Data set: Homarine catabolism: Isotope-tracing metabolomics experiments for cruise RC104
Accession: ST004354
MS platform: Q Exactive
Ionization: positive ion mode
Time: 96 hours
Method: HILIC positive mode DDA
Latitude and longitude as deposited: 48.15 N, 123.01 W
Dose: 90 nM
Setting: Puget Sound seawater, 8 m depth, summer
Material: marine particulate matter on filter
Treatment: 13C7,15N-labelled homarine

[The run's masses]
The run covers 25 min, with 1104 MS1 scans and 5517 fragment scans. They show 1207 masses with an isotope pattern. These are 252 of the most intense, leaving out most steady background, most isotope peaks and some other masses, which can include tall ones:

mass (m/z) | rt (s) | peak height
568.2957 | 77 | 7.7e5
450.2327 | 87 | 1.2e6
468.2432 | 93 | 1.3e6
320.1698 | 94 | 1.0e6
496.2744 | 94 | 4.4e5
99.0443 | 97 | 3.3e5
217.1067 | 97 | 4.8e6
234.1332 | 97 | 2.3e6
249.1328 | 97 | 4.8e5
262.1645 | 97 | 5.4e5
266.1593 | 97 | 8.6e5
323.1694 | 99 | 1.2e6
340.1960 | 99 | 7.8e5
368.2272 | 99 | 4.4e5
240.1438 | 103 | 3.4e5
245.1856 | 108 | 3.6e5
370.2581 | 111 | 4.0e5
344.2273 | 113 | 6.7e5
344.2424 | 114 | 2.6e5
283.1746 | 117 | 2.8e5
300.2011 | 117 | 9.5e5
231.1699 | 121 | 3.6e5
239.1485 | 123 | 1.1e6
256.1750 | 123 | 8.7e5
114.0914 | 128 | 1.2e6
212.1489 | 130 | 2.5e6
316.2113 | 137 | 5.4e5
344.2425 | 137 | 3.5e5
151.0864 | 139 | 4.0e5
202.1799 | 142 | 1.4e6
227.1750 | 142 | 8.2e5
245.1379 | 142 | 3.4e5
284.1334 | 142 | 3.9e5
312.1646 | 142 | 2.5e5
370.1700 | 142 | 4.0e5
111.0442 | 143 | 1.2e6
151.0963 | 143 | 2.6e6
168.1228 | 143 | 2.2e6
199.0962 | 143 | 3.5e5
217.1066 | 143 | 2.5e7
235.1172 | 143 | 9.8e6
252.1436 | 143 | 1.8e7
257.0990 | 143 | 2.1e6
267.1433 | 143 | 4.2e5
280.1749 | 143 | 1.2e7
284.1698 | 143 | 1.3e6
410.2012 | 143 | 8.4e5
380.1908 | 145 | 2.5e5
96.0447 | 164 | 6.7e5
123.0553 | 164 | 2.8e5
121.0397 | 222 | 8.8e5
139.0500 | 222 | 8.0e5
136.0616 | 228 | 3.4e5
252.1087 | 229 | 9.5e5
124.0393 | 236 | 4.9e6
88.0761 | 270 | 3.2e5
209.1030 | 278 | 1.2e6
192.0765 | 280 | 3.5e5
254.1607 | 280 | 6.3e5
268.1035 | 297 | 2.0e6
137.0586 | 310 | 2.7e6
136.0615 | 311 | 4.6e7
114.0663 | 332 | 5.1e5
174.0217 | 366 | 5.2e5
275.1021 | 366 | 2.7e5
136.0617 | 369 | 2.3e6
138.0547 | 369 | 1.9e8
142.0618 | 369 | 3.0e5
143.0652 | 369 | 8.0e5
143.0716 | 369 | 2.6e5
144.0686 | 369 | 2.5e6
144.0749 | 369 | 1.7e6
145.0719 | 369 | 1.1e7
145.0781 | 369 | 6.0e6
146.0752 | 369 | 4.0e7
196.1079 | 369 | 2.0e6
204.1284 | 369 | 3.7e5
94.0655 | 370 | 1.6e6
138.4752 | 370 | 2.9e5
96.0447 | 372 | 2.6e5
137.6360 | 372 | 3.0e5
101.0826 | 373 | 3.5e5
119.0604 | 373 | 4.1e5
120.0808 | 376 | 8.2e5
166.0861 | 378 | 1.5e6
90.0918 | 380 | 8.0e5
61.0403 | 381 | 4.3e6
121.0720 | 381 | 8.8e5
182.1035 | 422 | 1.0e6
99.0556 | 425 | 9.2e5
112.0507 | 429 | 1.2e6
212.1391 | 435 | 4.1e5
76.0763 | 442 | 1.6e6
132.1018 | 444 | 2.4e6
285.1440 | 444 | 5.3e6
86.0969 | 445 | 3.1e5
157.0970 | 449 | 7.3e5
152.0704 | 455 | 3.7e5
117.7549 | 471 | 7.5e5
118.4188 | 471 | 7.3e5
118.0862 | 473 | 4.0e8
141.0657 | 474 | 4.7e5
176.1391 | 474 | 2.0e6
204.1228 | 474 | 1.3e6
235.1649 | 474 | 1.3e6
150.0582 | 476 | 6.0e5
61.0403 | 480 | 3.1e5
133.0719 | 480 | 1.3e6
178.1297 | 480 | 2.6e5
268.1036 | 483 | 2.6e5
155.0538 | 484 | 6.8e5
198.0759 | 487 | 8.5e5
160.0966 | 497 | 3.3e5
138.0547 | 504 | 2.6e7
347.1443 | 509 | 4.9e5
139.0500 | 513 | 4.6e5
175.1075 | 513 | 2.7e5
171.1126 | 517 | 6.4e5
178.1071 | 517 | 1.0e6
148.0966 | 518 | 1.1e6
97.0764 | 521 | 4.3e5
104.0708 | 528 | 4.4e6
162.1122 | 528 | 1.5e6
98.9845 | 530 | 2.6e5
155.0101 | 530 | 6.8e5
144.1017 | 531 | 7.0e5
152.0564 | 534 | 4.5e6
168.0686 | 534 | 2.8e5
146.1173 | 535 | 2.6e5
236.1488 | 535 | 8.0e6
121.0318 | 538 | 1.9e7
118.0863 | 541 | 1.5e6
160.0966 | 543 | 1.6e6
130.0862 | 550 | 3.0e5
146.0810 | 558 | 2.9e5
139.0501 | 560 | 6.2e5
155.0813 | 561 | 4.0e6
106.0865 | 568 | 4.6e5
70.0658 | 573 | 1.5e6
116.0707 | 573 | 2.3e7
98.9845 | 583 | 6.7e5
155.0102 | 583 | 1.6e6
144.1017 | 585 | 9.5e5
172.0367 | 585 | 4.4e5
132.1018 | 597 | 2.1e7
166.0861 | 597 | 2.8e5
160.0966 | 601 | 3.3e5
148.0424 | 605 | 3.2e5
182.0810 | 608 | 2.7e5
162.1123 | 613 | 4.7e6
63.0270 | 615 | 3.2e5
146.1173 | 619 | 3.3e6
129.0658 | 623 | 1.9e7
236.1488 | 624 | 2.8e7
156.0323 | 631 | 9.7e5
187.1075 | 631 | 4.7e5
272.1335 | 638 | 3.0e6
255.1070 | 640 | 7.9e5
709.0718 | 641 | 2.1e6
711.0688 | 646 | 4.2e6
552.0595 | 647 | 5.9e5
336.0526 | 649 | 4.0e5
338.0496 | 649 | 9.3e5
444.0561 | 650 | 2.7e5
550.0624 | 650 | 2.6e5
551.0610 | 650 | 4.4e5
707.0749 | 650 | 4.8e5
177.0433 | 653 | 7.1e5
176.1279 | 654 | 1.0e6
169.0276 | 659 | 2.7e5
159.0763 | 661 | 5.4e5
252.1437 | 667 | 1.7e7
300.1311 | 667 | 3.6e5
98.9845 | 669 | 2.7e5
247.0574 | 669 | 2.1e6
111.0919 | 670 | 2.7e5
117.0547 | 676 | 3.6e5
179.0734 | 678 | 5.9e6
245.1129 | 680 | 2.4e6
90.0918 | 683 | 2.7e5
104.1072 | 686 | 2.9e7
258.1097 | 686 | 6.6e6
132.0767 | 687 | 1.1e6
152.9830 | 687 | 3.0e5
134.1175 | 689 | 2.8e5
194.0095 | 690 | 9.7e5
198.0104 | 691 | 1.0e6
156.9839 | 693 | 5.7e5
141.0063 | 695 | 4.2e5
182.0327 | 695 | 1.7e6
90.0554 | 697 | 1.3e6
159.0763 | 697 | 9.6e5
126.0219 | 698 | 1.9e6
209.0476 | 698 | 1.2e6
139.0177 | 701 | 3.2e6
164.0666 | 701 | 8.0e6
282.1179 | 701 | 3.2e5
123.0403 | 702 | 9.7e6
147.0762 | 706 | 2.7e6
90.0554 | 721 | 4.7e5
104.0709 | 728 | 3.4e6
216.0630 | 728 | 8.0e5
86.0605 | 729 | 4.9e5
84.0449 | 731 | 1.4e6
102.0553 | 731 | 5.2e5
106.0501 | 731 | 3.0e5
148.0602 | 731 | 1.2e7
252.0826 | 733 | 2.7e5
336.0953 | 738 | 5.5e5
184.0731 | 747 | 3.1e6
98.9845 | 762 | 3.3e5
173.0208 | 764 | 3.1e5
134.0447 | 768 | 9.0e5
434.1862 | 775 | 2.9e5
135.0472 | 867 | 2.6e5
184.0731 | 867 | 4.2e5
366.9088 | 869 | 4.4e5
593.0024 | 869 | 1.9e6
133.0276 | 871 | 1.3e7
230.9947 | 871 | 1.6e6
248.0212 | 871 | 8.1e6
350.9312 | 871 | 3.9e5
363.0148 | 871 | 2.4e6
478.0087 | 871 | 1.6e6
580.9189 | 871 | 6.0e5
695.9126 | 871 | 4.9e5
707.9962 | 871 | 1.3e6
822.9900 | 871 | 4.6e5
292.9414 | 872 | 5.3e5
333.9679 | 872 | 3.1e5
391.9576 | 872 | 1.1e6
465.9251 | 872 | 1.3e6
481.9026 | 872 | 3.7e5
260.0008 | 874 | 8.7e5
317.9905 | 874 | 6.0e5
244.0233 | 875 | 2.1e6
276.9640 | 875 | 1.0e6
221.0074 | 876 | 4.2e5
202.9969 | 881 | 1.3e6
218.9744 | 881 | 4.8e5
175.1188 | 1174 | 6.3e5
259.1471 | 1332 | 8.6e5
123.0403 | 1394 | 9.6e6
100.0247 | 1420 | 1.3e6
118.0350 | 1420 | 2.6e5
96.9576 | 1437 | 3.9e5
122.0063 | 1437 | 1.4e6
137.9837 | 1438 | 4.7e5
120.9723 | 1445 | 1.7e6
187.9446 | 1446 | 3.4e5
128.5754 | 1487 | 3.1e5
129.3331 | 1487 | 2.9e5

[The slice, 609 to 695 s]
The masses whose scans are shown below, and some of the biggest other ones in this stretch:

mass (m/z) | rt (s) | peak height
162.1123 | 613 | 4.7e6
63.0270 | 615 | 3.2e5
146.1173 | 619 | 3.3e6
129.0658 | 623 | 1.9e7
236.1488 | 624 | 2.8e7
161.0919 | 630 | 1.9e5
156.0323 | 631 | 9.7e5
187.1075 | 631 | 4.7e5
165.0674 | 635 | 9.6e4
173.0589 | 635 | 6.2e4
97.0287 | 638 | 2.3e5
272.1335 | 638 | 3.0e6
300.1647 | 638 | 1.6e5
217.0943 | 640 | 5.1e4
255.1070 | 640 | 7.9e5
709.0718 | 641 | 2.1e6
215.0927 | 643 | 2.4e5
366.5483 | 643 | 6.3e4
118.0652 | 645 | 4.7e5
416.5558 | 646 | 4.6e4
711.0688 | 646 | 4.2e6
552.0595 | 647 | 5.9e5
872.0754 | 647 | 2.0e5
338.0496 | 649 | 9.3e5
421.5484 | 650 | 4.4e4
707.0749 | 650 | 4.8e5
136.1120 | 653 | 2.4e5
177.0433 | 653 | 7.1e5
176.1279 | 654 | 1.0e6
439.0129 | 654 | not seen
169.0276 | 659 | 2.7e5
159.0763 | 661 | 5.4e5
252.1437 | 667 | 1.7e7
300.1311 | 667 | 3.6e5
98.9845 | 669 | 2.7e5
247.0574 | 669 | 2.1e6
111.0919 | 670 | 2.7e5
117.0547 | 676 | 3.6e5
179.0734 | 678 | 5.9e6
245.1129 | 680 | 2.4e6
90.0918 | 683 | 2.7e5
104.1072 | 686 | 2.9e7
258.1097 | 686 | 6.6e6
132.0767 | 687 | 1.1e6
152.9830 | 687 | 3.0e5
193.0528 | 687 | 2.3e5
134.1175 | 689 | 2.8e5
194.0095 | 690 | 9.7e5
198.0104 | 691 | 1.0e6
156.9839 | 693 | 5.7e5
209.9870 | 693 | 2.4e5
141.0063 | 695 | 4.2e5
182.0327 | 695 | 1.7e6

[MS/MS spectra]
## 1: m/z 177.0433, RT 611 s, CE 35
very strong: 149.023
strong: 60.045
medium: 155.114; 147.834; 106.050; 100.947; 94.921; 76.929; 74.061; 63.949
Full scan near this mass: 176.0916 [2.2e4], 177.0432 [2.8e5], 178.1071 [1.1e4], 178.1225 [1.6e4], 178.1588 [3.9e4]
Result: Low-mass fragments fit 74.061 C3H8NO+. No confident formula. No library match.

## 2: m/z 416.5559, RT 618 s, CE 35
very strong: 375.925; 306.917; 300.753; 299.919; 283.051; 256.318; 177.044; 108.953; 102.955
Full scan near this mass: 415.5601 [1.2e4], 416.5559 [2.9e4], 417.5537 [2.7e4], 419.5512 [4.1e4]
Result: Reads as inorganic or metal-containing ion. (p = 0.65)

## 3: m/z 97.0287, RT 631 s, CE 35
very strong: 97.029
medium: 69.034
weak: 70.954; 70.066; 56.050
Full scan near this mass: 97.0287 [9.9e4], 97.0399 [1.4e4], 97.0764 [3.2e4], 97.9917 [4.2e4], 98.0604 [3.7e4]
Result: Ion formula C5H5O2+; adduct and structure open. (p = 0.98).
Annotated peaks: 97.029 precursor; 69.034 C4H5O+ (loss of CO)
Structure candidates for C5H6O3 [M+H-H2O]+, most likely first: 46% 2-hydroxyethyl prop-2-ynoate, C#CC(=O)OCCO; 8% 2,3-dihydro-1,4-dioxepin-5-one, O=C1C=COCCO1; 6% ethenyl (E)-3-hydroxyprop-2-enoate, C=COC(=O)C=CO; 5% 3-methylidene-1,4-dioxan-2-one, C=C1OCCOC1=O; 3% methoxymethyl prop-2-ynoate, C#CC(=O)OCOC; 32% none of these

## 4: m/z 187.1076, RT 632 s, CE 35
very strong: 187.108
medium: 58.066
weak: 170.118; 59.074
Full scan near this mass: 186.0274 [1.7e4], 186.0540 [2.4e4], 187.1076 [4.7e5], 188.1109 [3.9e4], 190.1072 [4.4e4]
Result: C8H15N2O3+; most likely C8H15N2O3 as [M]+. No structure assigned. (p = 0.75).
Annotated peaks: 187.108 precursor; 58.066 C3H8N+ (loss of C5H7NO3)
Structure candidates for C8H15N2O3 [M]+, most likely first: 16% C[N+](C)(C)N1C(=O)CCC1C(=O)O (in silico); 84% none of these

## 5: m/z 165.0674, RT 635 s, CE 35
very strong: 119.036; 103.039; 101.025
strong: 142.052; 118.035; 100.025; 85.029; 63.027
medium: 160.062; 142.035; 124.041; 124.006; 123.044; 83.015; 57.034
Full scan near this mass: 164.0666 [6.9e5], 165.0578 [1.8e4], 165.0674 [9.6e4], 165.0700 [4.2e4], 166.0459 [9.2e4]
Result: Low-mass fragments fit 123.044 C7H7O2+, 85.029 C4H5O2+. No confident formula. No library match. The spectrum may be mixed.

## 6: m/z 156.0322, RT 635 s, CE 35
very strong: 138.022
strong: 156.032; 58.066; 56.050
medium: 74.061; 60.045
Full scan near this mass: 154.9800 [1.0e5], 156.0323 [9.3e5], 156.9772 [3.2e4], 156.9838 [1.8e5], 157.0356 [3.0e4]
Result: C3H9NO4S, seen as [M+H]+. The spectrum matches Cysteinolic acid, NC(CO)CS(=O)(=O)O (MSI level 2).
Annotated peaks: 156.032 precursor; 138.022 C3H8NO3S+ (loss of H2O); 74.061 C3H8NO+ (loss of H2O3S); 60.045 C2H6NO+ (loss of CH4O3S); 58.066 C3H8N+ (loss of H2O4S); 56.050 C3H6N+

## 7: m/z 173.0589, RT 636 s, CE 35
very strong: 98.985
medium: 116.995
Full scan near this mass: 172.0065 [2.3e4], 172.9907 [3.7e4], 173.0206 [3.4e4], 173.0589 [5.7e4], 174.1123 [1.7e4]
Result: Elutes with scan 6, and together they fit one molecule, C3H9NO4S, as [M+H]+ there and [M+NH4]+ here. That would make the ion C3H13N2O4S+.

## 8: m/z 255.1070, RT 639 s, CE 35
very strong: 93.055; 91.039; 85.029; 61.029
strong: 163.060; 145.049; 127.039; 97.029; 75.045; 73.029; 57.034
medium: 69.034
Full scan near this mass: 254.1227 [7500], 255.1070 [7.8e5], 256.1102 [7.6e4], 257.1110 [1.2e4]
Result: C9H19O8+; most likely C9H18O8 as [M+H]+. No structure assigned. (p = 1.00). Likely class: Glycerolipids.
Annotated peaks: 163.060 C6H11O5+ (loss of C3H8O3); 145.049 C6H9O4+; 127.039 C6H7O3+; 97.029 C5H5O2+; 93.055 C3H9O3+ (loss of C6H10O5); 91.039 C3H7O3+ (loss of C6H12O5); 85.029 C4H5O2+; 75.045 C3H7O2+ (loss of C6H12O6); 73.029 C3H5O2+ (loss of C6H14O6); 69.034 C4H5O+; 61.029 C2H5O2+ (loss of C7H14O6); 57.034 C3H5O+ (loss of C6H14O7)
Structure candidates for C9H18O8 [M+H]+, most likely first: 45% OCC(O)COC1OC(CO)C(O)C(O)C1O; 22% 2-(alpha-galactosyl)glycerol, OCC(CO)OC1OC(CO)C(O)C(O)C1O; 5% OCC(CO)OC1(O)COC(CO)C(O)C1O; 28% none of these

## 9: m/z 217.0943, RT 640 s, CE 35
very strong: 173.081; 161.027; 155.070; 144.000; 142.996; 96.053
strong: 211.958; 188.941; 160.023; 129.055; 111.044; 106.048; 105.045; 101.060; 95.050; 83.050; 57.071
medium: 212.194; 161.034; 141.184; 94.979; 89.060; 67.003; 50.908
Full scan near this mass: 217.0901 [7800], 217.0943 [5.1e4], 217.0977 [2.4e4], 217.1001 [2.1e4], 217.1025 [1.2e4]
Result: Low-mass fragments fit 155.070 C8H11O3+, 111.044 C6H7O2+, 105.045 C6H5N2+, 101.060 C5H9O2+, 95.050 C6H7O+, 89.060 C4H9O2+, 83.050 C5H7O+. No confident formula. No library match. The spectrum may be mixed.

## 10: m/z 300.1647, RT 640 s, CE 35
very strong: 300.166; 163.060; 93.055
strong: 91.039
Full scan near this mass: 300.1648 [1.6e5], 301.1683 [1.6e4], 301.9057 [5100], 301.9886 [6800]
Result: Ion formula probably C11H26NO8+. The call may need more than this one scan. (p = 0.75).
Annotated peaks: 300.166 precursor; 163.060 C6H11O5+; 93.055 C3H9O3+; 91.039 C3H7O3+
Structure candidates for C11H22O8 [M+NH4]+, most likely first: 13% COCCOCCOC1OC(CO)C(O)C(O)C1O (in silico); 87% none of these

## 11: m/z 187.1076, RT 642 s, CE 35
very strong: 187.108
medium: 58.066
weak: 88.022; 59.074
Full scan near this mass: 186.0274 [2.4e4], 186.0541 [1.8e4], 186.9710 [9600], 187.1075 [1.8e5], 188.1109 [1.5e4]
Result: C8H15N2O3+; most likely C8H15N2O3 as [M]+. No structure assigned. (p = 0.75).
Annotated peaks: 187.108 precursor; 58.066 C3H8N+ (loss of C5H7NO3)
Structure candidates for C8H15N2O3 [M]+, most likely first: 16% C[N+](C)(C)N1C(=O)CCC1C(=O)O (in silico); 84% none of these

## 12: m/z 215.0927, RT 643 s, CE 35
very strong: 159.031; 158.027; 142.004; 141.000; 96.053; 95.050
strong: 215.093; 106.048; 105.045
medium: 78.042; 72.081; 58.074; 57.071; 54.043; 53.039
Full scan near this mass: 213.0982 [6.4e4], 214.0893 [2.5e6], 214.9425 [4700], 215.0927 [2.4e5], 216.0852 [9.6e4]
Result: Precursor loses C4H8 to 159.031. Low-mass fragments fit 105.045 C6H5N2+, 95.050 C6H7O+. No confident formula. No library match.

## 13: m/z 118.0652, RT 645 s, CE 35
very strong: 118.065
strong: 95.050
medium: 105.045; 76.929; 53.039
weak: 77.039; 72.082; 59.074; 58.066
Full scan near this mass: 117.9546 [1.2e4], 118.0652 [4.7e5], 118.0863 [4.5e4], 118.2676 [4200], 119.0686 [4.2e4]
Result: Ion formula probably C8H8N+.

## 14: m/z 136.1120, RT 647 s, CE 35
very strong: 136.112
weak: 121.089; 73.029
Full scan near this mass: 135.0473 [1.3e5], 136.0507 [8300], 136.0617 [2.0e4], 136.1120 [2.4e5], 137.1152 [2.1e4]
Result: Ion formula C9H14N+; adduct and structure open. A better scan would help confirm this. (p = 0.98).
Annotated peaks: 136.112 precursor; 121.089 C8H11N+•

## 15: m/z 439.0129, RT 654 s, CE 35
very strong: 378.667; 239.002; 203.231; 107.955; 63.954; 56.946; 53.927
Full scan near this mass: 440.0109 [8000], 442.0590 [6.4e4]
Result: Reads as inorganic or metal-containing ion. (p = 0.65)

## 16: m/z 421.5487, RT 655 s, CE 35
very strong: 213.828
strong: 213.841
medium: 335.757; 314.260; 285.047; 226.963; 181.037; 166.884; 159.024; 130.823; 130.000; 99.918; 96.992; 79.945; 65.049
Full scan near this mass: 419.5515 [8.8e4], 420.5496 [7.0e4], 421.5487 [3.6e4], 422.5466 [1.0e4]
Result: Reads as inorganic or metal-containing ion. (p = 0.65)

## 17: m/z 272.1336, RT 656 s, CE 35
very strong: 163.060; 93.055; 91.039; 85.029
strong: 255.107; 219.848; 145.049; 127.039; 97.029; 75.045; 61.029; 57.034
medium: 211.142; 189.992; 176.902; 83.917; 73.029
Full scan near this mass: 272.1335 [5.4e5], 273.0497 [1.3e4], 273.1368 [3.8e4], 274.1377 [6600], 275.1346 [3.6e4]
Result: This mass peaks at the same time as that of scan 8, and the two masses fit one molecule, C9H18O8, as [M+H]+ there and [M+NH4]+ here. [M+NH4]+ of C9H18O8; a weak lead is 2-(alpha-galactosyl)glycerol, OCC(CO)OC1OC(CO)C(O)C(O)C1O or something close to it. (p = 0.62).
Annotated peaks: 255.107 C9H19O8+ (loss of NH3); 163.060 C6H11O5+; 145.049 C6H9O4+; 127.039 C6H7O3+; 97.029 C5H5O2+; 93.055 C3H9O3+ (loss of C6H13NO5); 91.039 C3H7O3+ (loss of C6H15NO5); 85.029 C4H5O2+; 75.045 C3H7O2+ (loss of C6H15NO6); 73.029 C3H5O2+; 61.029 C2H5O2+; 57.034 C3H5O+

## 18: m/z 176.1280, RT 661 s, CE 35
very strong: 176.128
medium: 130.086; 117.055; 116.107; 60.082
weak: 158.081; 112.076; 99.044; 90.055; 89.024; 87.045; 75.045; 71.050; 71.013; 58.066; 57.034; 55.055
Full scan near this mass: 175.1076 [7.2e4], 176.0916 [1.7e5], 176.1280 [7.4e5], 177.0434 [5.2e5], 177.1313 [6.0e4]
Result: Ion formula C8H18NO3+; adduct and structure open. (p = 1.00).
Annotated peaks: 176.128 precursor; 130.086 C6H12NO2+ (loss of C2H6O); 117.055 C5H9O3+ (loss of C3H9N); 116.107 C6H14NO+ (loss of C2H4O2); 112.076 C6H10NO+; 99.044 C5H7O2+; 90.055 C3H8NO2+ (loss of C5H10O); 89.024 C3H5O3+ (loss of C5H13N); 87.045 C4H7O2+ (loss of C4H11NO); 75.045 C3H7O2+ (loss of C5H11NO); 71.050 C4H7O+ (loss of C4H11NO2); 71.013 C3H3O2+; 60.082 C3H10N+ (loss of C5H8O3); 58.066 C3H8N+ (loss of C5H10O3); 57.034 C3H5O+ (loss of C5H13NO2); 55.055 C4H7+ (loss of C4H11NO3)

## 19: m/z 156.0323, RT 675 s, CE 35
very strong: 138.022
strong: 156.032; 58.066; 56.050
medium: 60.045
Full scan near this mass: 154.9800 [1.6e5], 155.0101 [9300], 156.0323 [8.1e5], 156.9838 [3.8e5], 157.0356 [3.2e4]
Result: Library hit: Cysteinolic acid; C3H9NO4S; [M+H]+; NC(CO)CS(=O)(=O)O. Isomers are not excluded.
Annotated peaks: 156.032 precursor; 138.022 C3H8NO3S+ (loss of H2O); 60.045 C2H6NO+ (loss of CH4O3S); 58.066 C3H8N+ (loss of H2O4S); 56.050 C3H6N+

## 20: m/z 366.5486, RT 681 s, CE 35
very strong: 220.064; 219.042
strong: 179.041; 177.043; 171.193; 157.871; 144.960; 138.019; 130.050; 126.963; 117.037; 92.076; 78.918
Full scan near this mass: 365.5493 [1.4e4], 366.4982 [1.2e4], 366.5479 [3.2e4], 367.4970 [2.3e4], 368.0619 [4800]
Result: Low-mass fragments fit 138.019 C6H4NO3+, 130.050 C5H8NO3+. No confident formula. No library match.

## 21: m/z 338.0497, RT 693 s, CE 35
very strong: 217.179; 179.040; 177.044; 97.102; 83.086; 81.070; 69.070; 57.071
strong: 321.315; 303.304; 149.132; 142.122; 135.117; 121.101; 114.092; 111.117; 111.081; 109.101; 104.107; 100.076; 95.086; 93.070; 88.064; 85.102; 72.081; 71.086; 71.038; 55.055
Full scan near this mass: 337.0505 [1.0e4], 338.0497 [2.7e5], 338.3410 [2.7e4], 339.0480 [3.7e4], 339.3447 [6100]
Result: Low-mass fragments fit 135.117 C10H15+, 121.101 C9H13+, 114.092 C6H12NO+, 111.117 C8H15+, 111.081 C7H11O+, 109.101 C8H13+, 104.107 C5H14NO+, 100.076 C5H10NO+, 97.102 C7H13+, 95.086 C7H11+, 93.070 C7H9+, 85.102 C6H13+, 83.086 C6H11+, 81.070 C6H9+, 72.081 C4H10N+, 71.086 C5H11+, 69.070 C5H9+. No confident formula. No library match.

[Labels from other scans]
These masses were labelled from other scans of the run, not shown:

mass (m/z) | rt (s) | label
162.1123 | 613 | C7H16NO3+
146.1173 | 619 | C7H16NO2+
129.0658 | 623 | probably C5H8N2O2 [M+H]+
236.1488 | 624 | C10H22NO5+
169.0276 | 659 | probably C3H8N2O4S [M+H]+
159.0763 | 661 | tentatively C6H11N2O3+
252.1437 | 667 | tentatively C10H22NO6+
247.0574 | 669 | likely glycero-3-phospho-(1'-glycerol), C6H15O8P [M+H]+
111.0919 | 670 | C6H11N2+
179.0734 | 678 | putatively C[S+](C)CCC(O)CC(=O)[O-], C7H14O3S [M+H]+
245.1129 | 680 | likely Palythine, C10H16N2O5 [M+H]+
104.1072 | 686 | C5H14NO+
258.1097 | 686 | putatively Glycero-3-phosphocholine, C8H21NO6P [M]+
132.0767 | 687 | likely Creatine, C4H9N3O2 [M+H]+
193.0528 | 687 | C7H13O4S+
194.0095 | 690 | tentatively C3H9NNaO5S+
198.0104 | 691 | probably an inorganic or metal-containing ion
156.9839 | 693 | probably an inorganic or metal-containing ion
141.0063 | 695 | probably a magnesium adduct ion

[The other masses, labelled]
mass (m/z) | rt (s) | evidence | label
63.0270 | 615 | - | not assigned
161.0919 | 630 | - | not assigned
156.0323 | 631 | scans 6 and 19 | putatively Cysteinolic acid, C3H9NO4S [M+H]+
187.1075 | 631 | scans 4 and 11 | probably C8H15N2O3 [M]+
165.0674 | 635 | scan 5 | not assigned
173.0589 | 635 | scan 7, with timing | probably [M+NH4]+ of the molecule that gives 156.0323 (putatively Cysteinolic acid)
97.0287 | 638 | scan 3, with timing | C5H5O2+, probably an in-source fragment of the molecule that gives 272.1335 (tentatively 2-(alpha-galactosyl)glycerol or an isomer)
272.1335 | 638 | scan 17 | tentatively 2-(alpha-galactosyl)glycerol or an isomer, C9H18O8 [M+NH4]+
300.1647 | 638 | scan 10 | tentatively C11H26NO8+
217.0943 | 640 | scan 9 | not assigned
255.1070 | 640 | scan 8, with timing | probably [M+H]+ of the molecule that gives 272.1335 (tentatively 2-(alpha-galactosyl)glycerol or an isomer)
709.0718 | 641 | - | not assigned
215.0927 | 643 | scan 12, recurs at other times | not assigned (perhaps background, or a peak's tail)
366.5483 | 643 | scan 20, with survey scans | probably an isotope peak of 364.5511
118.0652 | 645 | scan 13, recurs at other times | tentatively C8H8N+ (perhaps background, or a peak's tail)
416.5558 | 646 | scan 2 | probably an inorganic or metal-containing ion
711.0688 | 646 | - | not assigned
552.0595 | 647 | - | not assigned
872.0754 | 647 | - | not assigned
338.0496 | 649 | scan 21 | not assigned
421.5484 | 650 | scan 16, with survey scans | probably an isotope peak of 419.5513
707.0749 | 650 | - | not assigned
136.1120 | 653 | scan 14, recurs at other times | probably C9H14N+ (perhaps background, or a peak's tail)
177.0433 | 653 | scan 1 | not assigned
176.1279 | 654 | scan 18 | C8H18NO3+
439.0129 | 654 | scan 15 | probably an inorganic or metal-containing ion (not in the survey scan, so doubtful)
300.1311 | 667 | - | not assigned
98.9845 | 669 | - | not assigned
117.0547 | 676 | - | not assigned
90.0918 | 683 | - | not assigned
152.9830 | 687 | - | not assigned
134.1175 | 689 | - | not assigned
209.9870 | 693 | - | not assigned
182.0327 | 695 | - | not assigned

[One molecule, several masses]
- At 631 s, 2 masses probably come from one molecule, putatively Cysteinolic acid (C3H9NO4S): 156.0323 [M+H]+ and 173.0589 [M+NH4]+.
- At 638 s, 3 masses probably come from one molecule, tentatively 2-(alpha-galactosyl)glycerol or an isomer (C9H18O8): 272.1335 [M+NH4]+, 255.1070 [M+H]+ and 97.0287 fragment.